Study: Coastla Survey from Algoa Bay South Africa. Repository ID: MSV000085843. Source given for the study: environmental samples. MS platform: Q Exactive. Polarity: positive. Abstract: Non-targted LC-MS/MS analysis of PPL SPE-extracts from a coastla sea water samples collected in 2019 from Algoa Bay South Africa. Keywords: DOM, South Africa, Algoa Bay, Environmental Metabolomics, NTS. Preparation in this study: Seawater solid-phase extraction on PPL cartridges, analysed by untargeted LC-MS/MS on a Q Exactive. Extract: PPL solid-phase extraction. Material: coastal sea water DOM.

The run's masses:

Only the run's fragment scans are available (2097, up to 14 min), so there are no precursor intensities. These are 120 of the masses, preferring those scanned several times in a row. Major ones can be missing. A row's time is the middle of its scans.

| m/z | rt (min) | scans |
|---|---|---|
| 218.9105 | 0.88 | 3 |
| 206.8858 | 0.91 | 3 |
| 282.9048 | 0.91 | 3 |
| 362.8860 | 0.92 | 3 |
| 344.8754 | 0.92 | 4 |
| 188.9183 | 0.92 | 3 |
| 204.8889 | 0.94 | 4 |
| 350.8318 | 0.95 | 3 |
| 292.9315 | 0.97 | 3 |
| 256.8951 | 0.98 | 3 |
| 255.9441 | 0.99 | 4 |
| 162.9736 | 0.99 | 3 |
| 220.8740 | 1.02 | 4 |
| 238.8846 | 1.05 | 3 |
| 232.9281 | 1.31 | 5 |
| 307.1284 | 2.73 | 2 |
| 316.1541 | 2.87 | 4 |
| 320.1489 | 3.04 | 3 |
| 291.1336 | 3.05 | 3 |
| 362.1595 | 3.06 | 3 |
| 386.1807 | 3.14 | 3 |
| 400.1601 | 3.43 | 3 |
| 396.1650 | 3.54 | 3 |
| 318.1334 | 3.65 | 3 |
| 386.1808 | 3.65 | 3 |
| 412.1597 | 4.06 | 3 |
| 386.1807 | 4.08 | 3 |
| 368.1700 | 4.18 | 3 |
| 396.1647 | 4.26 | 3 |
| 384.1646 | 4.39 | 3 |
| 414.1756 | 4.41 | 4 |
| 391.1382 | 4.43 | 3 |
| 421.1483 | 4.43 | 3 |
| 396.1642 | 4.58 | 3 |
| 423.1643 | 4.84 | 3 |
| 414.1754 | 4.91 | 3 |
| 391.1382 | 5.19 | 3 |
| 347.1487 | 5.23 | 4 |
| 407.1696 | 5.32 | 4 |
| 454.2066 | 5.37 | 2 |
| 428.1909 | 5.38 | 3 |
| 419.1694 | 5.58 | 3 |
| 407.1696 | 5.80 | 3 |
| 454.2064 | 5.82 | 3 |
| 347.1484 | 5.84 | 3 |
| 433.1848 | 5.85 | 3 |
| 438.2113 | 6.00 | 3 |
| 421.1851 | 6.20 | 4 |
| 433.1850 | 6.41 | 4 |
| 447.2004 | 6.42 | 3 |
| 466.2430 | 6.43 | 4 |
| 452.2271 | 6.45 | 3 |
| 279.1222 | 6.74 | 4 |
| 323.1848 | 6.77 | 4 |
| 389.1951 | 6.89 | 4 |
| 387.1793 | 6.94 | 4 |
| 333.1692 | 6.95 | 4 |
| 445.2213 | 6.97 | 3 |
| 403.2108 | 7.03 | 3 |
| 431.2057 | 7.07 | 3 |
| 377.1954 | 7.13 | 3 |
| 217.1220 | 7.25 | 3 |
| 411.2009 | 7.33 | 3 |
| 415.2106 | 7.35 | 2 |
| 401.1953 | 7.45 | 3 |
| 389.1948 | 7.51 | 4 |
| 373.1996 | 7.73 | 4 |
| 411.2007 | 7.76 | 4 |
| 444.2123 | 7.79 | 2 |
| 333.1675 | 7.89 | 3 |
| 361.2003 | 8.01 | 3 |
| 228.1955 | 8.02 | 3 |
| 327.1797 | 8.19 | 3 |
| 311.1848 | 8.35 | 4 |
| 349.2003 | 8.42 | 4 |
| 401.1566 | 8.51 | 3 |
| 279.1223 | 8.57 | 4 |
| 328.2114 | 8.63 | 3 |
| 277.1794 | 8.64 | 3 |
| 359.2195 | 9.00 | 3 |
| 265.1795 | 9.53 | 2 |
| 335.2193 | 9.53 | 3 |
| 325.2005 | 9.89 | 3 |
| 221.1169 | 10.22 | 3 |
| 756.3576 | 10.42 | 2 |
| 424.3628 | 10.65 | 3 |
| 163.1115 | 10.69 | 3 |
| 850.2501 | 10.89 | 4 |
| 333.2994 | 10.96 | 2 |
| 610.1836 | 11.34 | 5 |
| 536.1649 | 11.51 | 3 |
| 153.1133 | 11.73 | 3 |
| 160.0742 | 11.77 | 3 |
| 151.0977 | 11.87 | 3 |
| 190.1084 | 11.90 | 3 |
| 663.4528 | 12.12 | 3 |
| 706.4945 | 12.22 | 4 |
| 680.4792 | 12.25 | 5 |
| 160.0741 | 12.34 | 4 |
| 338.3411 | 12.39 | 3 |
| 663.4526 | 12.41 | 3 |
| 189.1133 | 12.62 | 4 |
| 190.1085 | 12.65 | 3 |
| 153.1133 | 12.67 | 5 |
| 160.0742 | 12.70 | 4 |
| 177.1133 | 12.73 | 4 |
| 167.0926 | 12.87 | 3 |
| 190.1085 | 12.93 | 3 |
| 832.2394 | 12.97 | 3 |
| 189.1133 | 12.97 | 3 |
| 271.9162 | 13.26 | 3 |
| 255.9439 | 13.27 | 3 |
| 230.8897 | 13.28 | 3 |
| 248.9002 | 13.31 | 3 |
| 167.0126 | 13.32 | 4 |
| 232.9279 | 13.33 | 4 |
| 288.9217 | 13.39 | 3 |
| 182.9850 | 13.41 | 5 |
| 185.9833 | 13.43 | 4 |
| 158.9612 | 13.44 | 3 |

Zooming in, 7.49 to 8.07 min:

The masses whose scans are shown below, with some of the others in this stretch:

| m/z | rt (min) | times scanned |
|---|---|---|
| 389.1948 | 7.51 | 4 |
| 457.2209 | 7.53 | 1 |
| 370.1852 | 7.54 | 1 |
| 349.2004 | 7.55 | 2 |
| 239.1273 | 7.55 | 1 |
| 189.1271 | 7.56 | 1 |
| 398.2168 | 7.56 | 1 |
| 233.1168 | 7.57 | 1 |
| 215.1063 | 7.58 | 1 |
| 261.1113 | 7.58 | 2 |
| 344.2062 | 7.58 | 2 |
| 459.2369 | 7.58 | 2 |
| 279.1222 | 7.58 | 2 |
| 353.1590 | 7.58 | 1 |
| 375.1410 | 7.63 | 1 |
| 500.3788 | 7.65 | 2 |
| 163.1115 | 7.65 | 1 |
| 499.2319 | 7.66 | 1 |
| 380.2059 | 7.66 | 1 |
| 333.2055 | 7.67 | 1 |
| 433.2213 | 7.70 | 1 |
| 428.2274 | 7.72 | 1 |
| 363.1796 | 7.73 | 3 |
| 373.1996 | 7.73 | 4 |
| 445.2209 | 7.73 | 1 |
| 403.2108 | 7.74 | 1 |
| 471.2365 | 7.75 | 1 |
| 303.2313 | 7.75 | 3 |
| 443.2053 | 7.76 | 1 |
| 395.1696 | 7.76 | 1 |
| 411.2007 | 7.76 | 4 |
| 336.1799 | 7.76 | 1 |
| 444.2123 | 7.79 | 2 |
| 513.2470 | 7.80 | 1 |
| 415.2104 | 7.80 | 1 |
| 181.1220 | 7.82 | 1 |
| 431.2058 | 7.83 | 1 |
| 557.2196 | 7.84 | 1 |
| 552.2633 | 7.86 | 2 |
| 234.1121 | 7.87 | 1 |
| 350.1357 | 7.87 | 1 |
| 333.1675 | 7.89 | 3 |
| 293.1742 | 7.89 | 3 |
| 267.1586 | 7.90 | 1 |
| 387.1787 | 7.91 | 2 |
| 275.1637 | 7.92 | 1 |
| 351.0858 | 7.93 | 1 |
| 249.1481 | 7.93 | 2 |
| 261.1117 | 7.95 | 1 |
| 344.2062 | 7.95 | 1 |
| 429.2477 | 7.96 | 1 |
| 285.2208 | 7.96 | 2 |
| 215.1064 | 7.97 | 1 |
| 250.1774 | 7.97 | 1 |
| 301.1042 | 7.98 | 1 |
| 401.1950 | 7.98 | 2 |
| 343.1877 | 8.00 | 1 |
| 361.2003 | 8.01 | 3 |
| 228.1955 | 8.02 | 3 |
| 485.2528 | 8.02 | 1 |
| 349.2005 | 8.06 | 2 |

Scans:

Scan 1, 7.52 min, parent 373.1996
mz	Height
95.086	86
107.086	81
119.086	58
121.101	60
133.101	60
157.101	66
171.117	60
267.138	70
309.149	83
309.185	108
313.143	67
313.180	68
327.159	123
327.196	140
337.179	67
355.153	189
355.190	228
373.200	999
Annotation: Best ion formula, uncertain: C22H29O5+. Confidence 0.79.
Fragment ions:
373.200: C22H29O5+ precursor
355.190: C22H27O4+
337.179: C22H25O3+
327.196: C21H27O3+
327.159: C20H23O4+
313.180: C20H25O3+
309.185: C21H25O2+
309.149: C20H21O3+
267.138: C18H19O2+
171.117: C13H15+
157.101: C12H13+
121.101: C9H13+
119.086: C9H11+
107.086: C8H11+
95.086: C7H11+

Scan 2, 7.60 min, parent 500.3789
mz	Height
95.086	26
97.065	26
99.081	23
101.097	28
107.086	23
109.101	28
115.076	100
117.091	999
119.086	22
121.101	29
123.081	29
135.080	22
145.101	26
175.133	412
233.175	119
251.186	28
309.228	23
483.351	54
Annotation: [M+NH4]+ of C24H50O9, probably PPG (8), CC(O)COC(C)COC(C)COC(C)COC(C)COC(C)COC(C)COC(C)CO. Confidence 0.75. Likely class: Organooxygen compounds.
Candidates for C24H50O9 [M+NH4]+, with the chance of each:
PPG (8), CC(O)COC(C)COC(C)COC(C)COC(C)COC(C)COC(C)COC(C)CO: 0.75
OCCCOCCCOCCCOCCCOCCCOCCCOCCCOCCCO: 0.05
CC(O)COC(C)COC(C)COC(C)COCC(C)OCC(C)OCC(C)OCC(C)O: 0.04
none of these: 0.16
Fragment ions:
233.175: C12H25O4+
175.133: C9H19O3+
117.091: C6H13O2+
115.076: C6H11O2+

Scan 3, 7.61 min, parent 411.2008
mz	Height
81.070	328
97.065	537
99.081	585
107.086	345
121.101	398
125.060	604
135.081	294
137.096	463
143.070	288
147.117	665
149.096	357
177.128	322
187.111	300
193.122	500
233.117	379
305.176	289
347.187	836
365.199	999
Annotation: Best ion formula, uncertain: C21H31O8+. Confidence 0.82.
Fragment ions:
347.187: C20H27O5+
305.176: C18H25O4+
233.117: C14H17O3+
193.122: C12H17O2+
177.128: C12H17O+
149.096: C10H13O+
147.117: C11H15+
143.070: C7H11O3+
137.096: C9H13O+
125.060: C7H9O2+
121.101: C9H13+
107.086: C8H11+
99.081: C6H11O+
97.065: C6H9O+
81.070: C6H9+

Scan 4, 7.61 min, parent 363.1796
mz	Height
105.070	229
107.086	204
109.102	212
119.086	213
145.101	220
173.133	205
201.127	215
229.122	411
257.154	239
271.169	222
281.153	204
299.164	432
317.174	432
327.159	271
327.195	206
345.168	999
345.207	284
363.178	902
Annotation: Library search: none. No formula scored well. Mass differences fit 2 H2O to 327.159, CH2O2 to 317.174, CH2O2 + H2O to 299.164, C6H10O5 to 201.127. Fragments with one fitting formula: 173.133 C13H17+, 145.101 C11H13+, 119.086 C9H11+, 109.102 C8H13+, 107.086 C8H11+, 105.070 C8H9+.

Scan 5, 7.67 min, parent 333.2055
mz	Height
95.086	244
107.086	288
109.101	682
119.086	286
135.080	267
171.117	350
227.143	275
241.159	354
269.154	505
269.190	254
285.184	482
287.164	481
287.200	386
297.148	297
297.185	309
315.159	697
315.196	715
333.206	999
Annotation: C20H29O4+; most likely C20H28O4 as [M+H]+. No structure assigned. Confidence 0.87.
Fragment ions:
333.206: C20H29O4+ precursor
315.196: C20H27O3+
297.185: C20H25O2+
287.200: C19H27O2+
287.164: C18H23O3+
285.184: C19H25O2+
269.190: C19H25O+
269.154: C18H21O2+
241.159: C17H21O+
227.143: C16H19O+
171.117: C13H15+
119.086: C9H11+
109.101: C8H13+
107.086: C8H11+
95.086: C7H11+

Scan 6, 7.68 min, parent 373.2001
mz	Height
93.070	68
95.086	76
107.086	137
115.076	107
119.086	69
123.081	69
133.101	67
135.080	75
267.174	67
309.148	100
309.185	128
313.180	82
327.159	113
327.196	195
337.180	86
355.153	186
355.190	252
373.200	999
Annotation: Best ion formula, uncertain: C22H29O5+. Confidence 0.79.
Fragment ions:
373.200: C22H29O5+ precursor
355.190: C22H27O4+
337.180: C22H25O3+
327.196: C21H27O3+
327.159: C20H23O4+
313.180: C20H25O3+
309.185: C21H25O2+
267.174: C19H23O+
123.081: C8H11O+
119.086: C9H11+
115.076: C6H11O2+
107.086: C8H11+
95.086: C7H11+
93.070: C7H9+

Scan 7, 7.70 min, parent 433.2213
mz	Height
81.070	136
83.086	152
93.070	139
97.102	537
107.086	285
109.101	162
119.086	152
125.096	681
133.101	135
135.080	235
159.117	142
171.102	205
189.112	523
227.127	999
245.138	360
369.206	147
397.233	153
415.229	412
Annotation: Ion formula C24H33O7+; adduct and structure open. This scan alone may not settle the call. Confidence 0.95.
Fragment ions:
369.206: C23H29O4+
245.138: C12H21O5+
189.112: C9H17O4+
171.102: C9H15O3+
159.117: C12H15+
125.096: C8H13O+
119.086: C9H11+
109.101: C8H13+
107.086: C8H11+
97.102: C7H13+
93.070: C7H9+
83.086: C6H11+
81.070: C6H9+

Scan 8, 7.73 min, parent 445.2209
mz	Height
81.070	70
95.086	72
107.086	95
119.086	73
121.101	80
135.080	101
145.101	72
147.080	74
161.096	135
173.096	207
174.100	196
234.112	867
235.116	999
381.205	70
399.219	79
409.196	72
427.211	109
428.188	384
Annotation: C25H33O7+; most likely C25H32O7 as [M+H]+. No structure assigned.

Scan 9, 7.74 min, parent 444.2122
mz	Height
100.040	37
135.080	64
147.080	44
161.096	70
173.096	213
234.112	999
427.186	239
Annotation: Ion formula C23H30N3O6+; adduct and structure open. Confidence 1.00. Likely class: Benzene and substituted derivatives.
Fragment ions:
427.186: C23H27N2O6+
234.112: C13H16NO3+
173.096: C12H13O+
147.080: C10H11O+

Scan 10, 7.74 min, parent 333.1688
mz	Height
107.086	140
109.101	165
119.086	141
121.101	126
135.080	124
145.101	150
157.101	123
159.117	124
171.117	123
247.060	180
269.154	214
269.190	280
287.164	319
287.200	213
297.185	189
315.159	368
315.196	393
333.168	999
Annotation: Ion formula C19H25O5+; adduct and structure open. Confidence 1.00.
Fragment ions:
333.168: C19H25O5+ precursor
315.159: C19H23O4+
287.164: C18H23O3+
269.154: C18H21O2+
247.060: C13H11O5+
171.117: C13H15+
159.117: C12H15+
157.101: C12H13+
145.101: C11H13+
121.101: C9H13+
119.086: C9H11+
109.101: C8H13+
107.086: C8H11+

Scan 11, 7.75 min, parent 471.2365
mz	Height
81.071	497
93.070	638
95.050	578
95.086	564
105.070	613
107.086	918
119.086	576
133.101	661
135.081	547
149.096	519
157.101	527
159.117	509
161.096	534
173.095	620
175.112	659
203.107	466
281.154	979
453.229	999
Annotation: Best ion formula, uncertain: C27H35O7+. Confidence 0.82.
Fragment ions:
453.229: C27H33O6+
281.154: C19H21O2+
203.107: C13H15O2+
175.112: C12H15O+
159.117: C12H15+
157.101: C12H13+
149.096: C10H13O+
119.086: C9H11+
107.086: C8H11+
105.070: C8H9+
95.086: C7H11+
95.050: C6H7O+
93.070: C7H9+
81.071: C6H9+

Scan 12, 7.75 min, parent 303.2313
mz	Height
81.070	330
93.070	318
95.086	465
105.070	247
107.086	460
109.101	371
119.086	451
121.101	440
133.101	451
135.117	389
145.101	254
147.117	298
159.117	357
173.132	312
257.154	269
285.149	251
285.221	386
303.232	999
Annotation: Ion formula C20H31O2+; adduct and structure open. Confidence 1.00.
Candidates for C20H30O2 [M+H]+, with the chance of each:
Mibolerone, CC1CC2=CC(=O)CCC2C2CCC3(C)C(CCC3(C)O)C12: 0.16
Norethandrolone, CCC1(O)CCC2C3CCC4=CC(=O)CCC4C3CCC21C: 0.04
none of these: 0.80
Fragment ions:
303.232: C20H31O2+ precursor
285.221: C20H29O+
173.132: C13H17+
159.117: C12H15+
147.117: C11H15+
145.101: C11H13+
135.117: C10H15+
121.101: C9H13+
119.086: C9H11+
109.101: C8H13+
107.086: C8H11+
105.070: C8H9+
95.086: C7H11+
93.070: C7H9+
81.070: C6H9+

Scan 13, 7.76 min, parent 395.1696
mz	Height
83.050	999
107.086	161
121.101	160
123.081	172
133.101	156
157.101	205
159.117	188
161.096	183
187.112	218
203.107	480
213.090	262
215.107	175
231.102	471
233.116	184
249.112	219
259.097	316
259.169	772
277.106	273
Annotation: C20H27O8+; most likely C20H26O8 as [M+H]+. No structure assigned. Confidence 0.96.
Fragment ions:
259.169: C17H23O2+
259.097: C15H15O4+
249.112: C14H17O4+
231.102: C14H15O3+
215.107: C14H15O2+
203.107: C13H15O2+
187.112: C13H15O+
159.117: C12H15+
157.101: C12H13+
123.081: C8H11O+
121.101: C9H13+
107.086: C8H11+
83.050: C5H7O+

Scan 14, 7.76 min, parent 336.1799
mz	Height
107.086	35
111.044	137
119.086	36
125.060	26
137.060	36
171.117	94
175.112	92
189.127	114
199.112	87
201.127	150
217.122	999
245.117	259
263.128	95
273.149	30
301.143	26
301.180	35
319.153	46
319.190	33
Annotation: Ion formula C18H26NO5+; adduct and structure open. Confidence 0.99.
Fragment ions:
263.128: C15H19O4+
245.117: C15H17O3+
217.122: C14H17O2+
201.127: C14H17O+
199.112: C14H15O+
189.127: C13H17O+
175.112: C12H15O+
171.117: C13H15+
111.044: C6H7O2+

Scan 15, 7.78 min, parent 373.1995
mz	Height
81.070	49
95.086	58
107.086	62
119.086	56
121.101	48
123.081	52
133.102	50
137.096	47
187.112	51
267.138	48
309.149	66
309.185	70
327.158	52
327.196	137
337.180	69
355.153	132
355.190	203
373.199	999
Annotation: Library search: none. No formula scored well. Mass differences fit H2O to 355.190, 2 H2O to 337.180, CH2O2 to 327.196, CH2O2 + H2O to 309.185. Fragments with one fitting formula: 137.096 C9H13O+, 123.081 C8H11O+, 121.101 C9H13+, 119.086 C9H11+, 107.086 C8H11+, 95.086 C7H11+, 81.070 C6H9+.

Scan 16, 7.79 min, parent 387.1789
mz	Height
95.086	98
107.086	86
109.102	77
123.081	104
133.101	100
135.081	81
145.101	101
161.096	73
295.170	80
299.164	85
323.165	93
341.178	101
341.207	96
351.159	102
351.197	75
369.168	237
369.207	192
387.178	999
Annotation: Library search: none. No formula scored well. Mass differences fit H2O to 369.168, 2 H2O to 351.159, CH2O2 + H2O to 323.165. Fragments with one fitting formula: 145.101 C11H13+, 123.081 C8H11O+, 109.102 C8H13+, 107.086 C8H11+, 95.086 C7H11+.

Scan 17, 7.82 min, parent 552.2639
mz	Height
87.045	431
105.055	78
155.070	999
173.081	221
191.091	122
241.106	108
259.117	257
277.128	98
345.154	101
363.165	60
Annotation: [M+NH4]+ of C24H38O13, probably CC(O)CC(=O)OC(C)CC(=O)OC(C)CC(=O)OC(C)CC(=O)OC(C)CC(=O)OC(C)CC(=O)O. Confidence 0.76.
Candidates for C24H38O13 [M+NH4]+, with the chance of each:
CC(O)CC(=O)OC(C)CC(=O)OC(C)CC(=O)OC(C)CC(=O)OC(C)CC(=O)OC(C)CC(=O)O: 0.76
none of these: 0.24
Fragment ions:
363.165: C16H27O9+
345.154: C16H25O8+
259.117: C12H19O6+
191.091: C8H15O5+
173.081: C8H13O4+
155.070: C8H11O3+
105.055: C4H9O3+
87.045: C4H7O2+

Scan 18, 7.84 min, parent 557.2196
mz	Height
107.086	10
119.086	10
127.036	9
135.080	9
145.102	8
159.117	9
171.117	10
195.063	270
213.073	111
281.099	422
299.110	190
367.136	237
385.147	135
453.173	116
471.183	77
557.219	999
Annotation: Appears at about the same time as scan 17, and the two masses fit one molecule, C24H38O13, as [M+NH4]+ there and [M+Na]+ here. [M+Na]+ of C24H38O13, probably CC(O)CC(=O)OC(C)CC(=O)OC(C)CC(=O)OC(C)CC(=O)OC(C)CC(=O)OC(C)CC(=O)O. Confidence 0.79. Likely class: Carboxylic acids and derivatives.
Candidates for C24H38O13 [M+Na]+, with the chance of each:
CC(O)CC(=O)OC(C)CC(=O)OC(C)CC(=O)OC(C)CC(=O)OC(C)CC(=O)OC(C)CC(=O)O: 0.79
none of these: 0.21
Fragment ions:
557.219: C24H38NaO13+ precursor
471.183: C20H32NaO11+
453.173: C20H30NaO10+
385.147: C16H26NaO9+
367.136: C16H24NaO8+
299.110: C12H20NaO7+
281.099: C12H18NaO6+
213.073: C8H14NaO5+
195.063: C8H12NaO4+

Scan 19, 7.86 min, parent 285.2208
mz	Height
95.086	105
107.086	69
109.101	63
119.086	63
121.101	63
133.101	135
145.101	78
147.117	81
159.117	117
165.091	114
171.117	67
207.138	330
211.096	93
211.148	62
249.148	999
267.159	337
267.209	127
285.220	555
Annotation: Ion formula C20H29O+; adduct and structure open. Much of the strong signal is not assigned to this ion.

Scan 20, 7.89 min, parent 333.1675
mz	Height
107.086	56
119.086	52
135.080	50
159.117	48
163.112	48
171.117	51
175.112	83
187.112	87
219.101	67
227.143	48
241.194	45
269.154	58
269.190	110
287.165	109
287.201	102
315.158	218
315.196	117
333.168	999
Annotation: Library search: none. No formula scored well. Mass differences fit H2O to 315.158, C6H10O5 to 171.117. Fragments with one fitting formula: 171.117 C13H15+, 159.117 C12H15+, 119.086 C9H11+, 107.086 C8H11+.

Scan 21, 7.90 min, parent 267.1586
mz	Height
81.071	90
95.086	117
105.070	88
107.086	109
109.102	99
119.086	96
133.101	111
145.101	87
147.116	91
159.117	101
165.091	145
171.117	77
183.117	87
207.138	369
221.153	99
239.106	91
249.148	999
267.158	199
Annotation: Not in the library, but it fragments like parthenolide (C=C1C(=O)OC2C1CCC(C)=CCCC1(C)OC21) offset by +18.0106 = +H2O. (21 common, 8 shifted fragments) That gives C15H23O4+. The scaffold is a hypothesis.
Fragment ions:
267.158: C15H23O4+ precursor
249.148: C15H21O3+
221.153: C14H21O2+
207.138: C13H19O2+
171.117: C13H15+
165.091: C10H13O2+
159.117: C12H15+
147.116: C11H15+
145.101: C11H13+
119.086: C9H11+
109.102: C8H13+
107.086: C8H11+
105.070: C8H9+
95.086: C7H11+
81.071: C6H9+

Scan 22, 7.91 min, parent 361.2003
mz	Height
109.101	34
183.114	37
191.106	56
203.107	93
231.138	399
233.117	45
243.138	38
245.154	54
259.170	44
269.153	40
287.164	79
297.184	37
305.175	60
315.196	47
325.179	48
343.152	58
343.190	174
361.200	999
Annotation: C21H29O5+; most likely C21H28O5 as [M+H]+. No structure assigned. Confidence 0.79.
Fragment ions:
361.200: C21H29O5+ precursor
315.196: C20H27O3+
305.175: C18H25O4+
287.164: C18H23O3+
269.153: C18H21O2+
259.170: C17H23O2+
245.154: C16H21O2+
243.138: C16H19O2+
233.117: C14H17O3+
231.138: C15H19O2+
203.107: C13H15O2+
191.106: C12H15O2+
109.101: C8H13+

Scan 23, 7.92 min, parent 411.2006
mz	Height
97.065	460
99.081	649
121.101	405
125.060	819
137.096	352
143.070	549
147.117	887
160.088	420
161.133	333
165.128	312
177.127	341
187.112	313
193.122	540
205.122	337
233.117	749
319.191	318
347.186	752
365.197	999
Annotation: Best ion formula, uncertain: C21H31O8+. Confidence 0.82.
Fragment ions:
365.197: C20H29O6+
347.186: C20H27O5+
319.191: C19H27O4+
233.117: C14H17O3+
205.122: C13H17O2+
193.122: C12H17O2+
187.112: C13H15O+
177.127: C12H17O+
165.128: C11H17O+
161.133: C12H17+
160.088: C11H12O+•
147.117: C11H15+
143.070: C7H11O3+
137.096: C9H13O+
125.060: C7H9O2+
121.101: C9H13+
99.081: C6H11O+
97.065: C6H9O+

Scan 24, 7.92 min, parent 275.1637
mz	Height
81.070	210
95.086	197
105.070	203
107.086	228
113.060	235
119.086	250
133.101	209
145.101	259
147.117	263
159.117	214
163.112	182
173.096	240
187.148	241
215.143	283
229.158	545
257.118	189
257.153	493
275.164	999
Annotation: Ion formula C17H23O3+; adduct and structure open. Confidence 1.00.
Fragment ions:
275.164: C17H23O3+ precursor
257.153: C17H21O2+
229.158: C16H21O+
215.143: C15H19O+
187.148: C14H19+
173.096: C12H13O+
163.112: C11H15O+
159.117: C12H15+
147.117: C11H15+
145.101: C11H13+
119.086: C9H11+
113.060: C6H9O2+
107.086: C8H11+
105.070: C8H9+
95.086: C7H11+
81.070: C6H9+

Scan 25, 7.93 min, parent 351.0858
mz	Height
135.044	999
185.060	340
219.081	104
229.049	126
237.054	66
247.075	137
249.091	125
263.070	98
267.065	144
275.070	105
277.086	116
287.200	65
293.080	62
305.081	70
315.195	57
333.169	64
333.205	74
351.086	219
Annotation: Ion formula C20H15O6+; adduct and structure open. Confidence 1.00.
Fragment ions:
351.086: C20H15O6+ precursor
305.081: C19H13O4+
277.086: C18H13O3+
275.070: C18H11O3+
267.065: C16H11O4+
263.070: C17H11O3+
249.091: C17H13O2+
247.075: C17H11O2+
237.054: C15H9O3+
229.049: C13H9O4+
219.081: C16H11O+
185.060: C12H9O2+
135.044: C8H7O2+

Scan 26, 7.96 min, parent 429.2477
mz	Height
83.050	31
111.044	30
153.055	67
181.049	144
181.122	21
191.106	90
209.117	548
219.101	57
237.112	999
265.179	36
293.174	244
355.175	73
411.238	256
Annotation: Ion formula C22H37O8+; adduct and structure open. Confidence 0.98.
Fragment ions:
411.238: C22H35O7+
355.175: C18H27O7+
293.174: C17H25O4+
237.112: C13H17O4+
219.101: C13H15O3+
209.117: C12H17O3+
191.106: C12H15O2+
181.049: C9H9O4+
153.055: C8H9O3+

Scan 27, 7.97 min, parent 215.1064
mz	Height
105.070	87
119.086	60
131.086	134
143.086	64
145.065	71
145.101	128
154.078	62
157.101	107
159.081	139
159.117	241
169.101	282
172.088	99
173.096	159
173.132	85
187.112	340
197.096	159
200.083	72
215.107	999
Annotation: Ion formula C14H15O2+; adduct and structure open. Confidence 1.00.
Fragment ions:
215.107: C14H15O2+ precursor
200.083: C13H12O2+•
197.096: C14H13O+
187.112: C13H15O+
173.096: C12H13O+
172.088: C12H12O+•
169.101: C13H13+
159.117: C12H15+
159.081: C11H11O+
157.101: C12H13+
154.078: C12H10+•
145.101: C11H13+
145.065: C10H9O+
143.086: C11H11+
131.086: C10H11+
119.086: C9H11+
105.070: C8H9+

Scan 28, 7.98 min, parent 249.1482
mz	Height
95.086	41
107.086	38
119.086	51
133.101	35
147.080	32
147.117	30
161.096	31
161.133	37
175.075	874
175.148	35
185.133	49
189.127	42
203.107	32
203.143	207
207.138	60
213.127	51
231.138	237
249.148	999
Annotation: C15H21O3+; most likely C15H20O3 as [M+H]+. No structure assigned. Confidence 0.99.
Fragment ions:
249.148: C15H21O3+ precursor
231.138: C15H19O2+
213.127: C15H17O+
207.138: C13H19O2+
203.143: C14H19O+
189.127: C13H17O+
185.133: C14H17+
175.075: C11H11O2+
161.133: C12H17+
119.086: C9H11+
107.086: C8H11+
95.086: C7H11+

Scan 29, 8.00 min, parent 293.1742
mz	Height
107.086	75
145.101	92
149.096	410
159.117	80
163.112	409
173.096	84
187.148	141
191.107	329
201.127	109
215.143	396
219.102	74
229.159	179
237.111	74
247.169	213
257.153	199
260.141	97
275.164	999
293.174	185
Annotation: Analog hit: parthenolide | C=C1C(=O)OC2C1CCC(C)=CCCC1(C)OC21 | [M+H]+ | delta +44.0262 | +C2H4O. (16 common, 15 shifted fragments) Formula C17H24O4, [M+H]+. The scaffold is a hypothesis.
Fragment ions:
293.174: C17H25O4+ precursor
275.164: C17H23O3+
257.153: C17H21O2+
247.169: C16H23O2+
229.159: C16H21O+
219.102: C13H15O3+
215.143: C15H19O+
201.127: C14H17O+
191.107: C12H15O2+
187.148: C14H19+
173.096: C12H13O+
163.112: C11H15O+
159.117: C12H15+
149.096: C10H13O+
145.101: C11H13+
107.086: C8H11+

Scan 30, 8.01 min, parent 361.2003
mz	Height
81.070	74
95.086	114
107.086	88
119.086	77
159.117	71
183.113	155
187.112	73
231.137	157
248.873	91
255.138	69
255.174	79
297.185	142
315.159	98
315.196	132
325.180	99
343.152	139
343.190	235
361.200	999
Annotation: Ion formula C21H29O5+; adduct and structure open. Confidence 1.00.
Fragment ions:
361.200: C21H29O5+ precursor
343.190: C21H27O4+
325.180: C21H25O3+
315.196: C20H27O3+
315.159: C19H23O4+
297.185: C20H25O2+
255.174: C18H23O+
255.138: C17H19O2+
187.112: C13H15O+
159.117: C12H15+
119.086: C9H11+
107.086: C8H11+
95.086: C7H11+
81.070: C6H9+

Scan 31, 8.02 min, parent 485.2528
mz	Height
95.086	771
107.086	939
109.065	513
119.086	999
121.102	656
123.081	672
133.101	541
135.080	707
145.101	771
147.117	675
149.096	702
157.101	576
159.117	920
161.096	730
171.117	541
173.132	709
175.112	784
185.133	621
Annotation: Ion formula C28H37O7+; adduct and structure open. Confidence 0.99.
Fragment ions:
185.133: C14H17+
175.112: C12H15O+
173.132: C13H17+
171.117: C13H15+
159.117: C12H15+
157.101: C12H13+
149.096: C10H13O+
147.117: C11H15+
145.101: C11H13+
123.081: C8H11O+
121.102: C9H13+
119.086: C9H11+
109.065: C7H9O+
107.086: C8H11+
95.086: C7H11+

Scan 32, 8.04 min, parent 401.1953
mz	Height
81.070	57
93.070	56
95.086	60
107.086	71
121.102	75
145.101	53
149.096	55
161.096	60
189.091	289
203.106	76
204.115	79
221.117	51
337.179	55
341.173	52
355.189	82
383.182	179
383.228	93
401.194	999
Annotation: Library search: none. No formula scored well. Fragments with one fitting formula: 145.101 C11H13+, 121.102 C9H13+, 107.086 C8H11+, 95.086 C7H11+, 93.070 C7H9+, 81.070 C6H9+.

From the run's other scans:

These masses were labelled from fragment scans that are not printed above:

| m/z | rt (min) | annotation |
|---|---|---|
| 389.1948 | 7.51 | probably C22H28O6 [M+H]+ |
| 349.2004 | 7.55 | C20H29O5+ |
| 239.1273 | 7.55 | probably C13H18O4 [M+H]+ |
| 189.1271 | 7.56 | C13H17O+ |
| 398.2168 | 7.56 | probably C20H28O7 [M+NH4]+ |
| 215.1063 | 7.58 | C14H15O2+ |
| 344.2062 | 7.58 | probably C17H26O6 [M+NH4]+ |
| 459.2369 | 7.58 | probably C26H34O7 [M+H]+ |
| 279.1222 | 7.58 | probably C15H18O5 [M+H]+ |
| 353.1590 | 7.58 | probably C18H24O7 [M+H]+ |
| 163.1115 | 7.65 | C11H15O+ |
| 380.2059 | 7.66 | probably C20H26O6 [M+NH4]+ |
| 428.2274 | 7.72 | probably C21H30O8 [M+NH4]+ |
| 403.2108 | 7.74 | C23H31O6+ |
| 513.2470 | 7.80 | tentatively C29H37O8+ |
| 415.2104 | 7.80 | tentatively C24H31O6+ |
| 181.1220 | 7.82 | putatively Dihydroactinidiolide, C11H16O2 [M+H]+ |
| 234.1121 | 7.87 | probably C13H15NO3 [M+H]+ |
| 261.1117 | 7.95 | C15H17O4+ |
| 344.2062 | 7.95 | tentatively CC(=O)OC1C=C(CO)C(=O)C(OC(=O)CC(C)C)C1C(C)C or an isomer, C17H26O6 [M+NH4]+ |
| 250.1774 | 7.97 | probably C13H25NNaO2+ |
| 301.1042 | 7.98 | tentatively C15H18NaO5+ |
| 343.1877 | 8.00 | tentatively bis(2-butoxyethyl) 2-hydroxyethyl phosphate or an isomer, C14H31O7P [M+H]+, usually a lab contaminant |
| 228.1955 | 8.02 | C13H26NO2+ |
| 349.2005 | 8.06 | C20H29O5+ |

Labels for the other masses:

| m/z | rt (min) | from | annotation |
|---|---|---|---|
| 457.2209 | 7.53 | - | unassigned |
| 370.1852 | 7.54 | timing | probably [M+NH4]+ of the molecule that gives 353.1590 (C18H24O7) |
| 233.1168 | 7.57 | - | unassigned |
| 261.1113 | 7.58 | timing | probably [M+H-H2O]+ of the molecule that gives 279.1222 (C15H18O5) |
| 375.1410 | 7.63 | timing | probably [M+Na]+ of the molecule that gives 353.1590 (C18H24O7) |
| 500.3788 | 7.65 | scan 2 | likely PPG (8), C24H50O9 [M+NH4]+, usually a lab contaminant |
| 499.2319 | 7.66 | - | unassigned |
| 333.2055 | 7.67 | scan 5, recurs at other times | probably C20H28O4 [M+H]+ (perhaps background, or a peak's tail) |
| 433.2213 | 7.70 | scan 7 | probably C24H33O7+ |
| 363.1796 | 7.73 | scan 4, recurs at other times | unassigned (perhaps background, or a peak's tail) |
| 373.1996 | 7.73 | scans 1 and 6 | tentatively C22H29O5+ |
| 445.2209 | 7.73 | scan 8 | probably C25H32O7 [M+H]+ |
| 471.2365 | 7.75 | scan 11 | tentatively C27H35O7+ |
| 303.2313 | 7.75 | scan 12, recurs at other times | C20H31O2+ (perhaps background, or a peak's tail) |
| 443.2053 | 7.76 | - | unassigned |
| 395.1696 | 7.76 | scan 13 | probably C20H26O8 [M+H]+ |
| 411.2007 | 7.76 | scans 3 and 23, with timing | probably [M+H]+ of the molecule that gives 428.2274 (C21H30O8) |
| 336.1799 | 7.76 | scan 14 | C18H26NO5+ |
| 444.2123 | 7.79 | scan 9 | C23H30N3O6+ |
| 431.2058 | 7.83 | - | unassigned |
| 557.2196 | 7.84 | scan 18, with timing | probably [M+Na]+ of the molecule that gives 552.2633 (C24H38O13), usually a lab contaminant |
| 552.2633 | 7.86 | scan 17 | likely CC(O)CC(=O)OC(C)CC(=O)OC(C)CC(=O)OC(C)CC(=O)OC(C)CC(=O)OC(C)CC(=O)O, C24H38O13 [M+NH4]+, usually a lab contaminant |
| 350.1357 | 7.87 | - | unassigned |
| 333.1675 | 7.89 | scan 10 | C19H25O5+ |
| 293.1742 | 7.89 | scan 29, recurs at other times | probably C17H24O4 [M+H]+ (perhaps background, or a peak's tail) |
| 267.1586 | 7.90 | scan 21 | C15H23O4+ |
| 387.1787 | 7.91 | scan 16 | unassigned |
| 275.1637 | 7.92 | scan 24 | C17H23O3+ |
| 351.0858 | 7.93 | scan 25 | C20H15O6+ |
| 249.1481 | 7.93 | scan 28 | probably C15H20O3 [M+H]+ |
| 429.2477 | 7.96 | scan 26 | C22H37O8+ |
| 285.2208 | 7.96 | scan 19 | probably C20H29O+ (the spectrum may be mixed) |
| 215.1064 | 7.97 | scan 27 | C14H15O2+ |
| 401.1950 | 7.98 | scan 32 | unassigned |
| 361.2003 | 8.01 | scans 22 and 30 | probably C21H28O5 [M+H]+ |
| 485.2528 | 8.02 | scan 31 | C28H37O7+ |

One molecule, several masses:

- At 7.58 min, 2 masses probably come from one molecule, C15H18O5: 279.1222 [M+H]+ and 261.1113 [M+H-H2O]+.
- At 7.58 min, 3 masses probably come from one molecule, C18H24O7: 353.1590 [M+H]+, 375.1410 [M+Na]+ and 370.1852 [M+NH4]+.
- At 7.72 min, 2 masses probably come from one molecule, C21H30O8: 428.2274 [M+NH4]+ and 411.2007 [M+H]+.
- At 7.86 min, 2 masses probably come from one molecule, likely CC(O)CC(=O)OC(C)CC(=O)OC(C)CC(=O)OC(C)CC(=O)OC(C)CC(=O)OC(C)CC(=O)O (C24H38O13), usually a lab contaminant: 552.2633 [M+NH4]+ and 557.2196 [M+Na]+.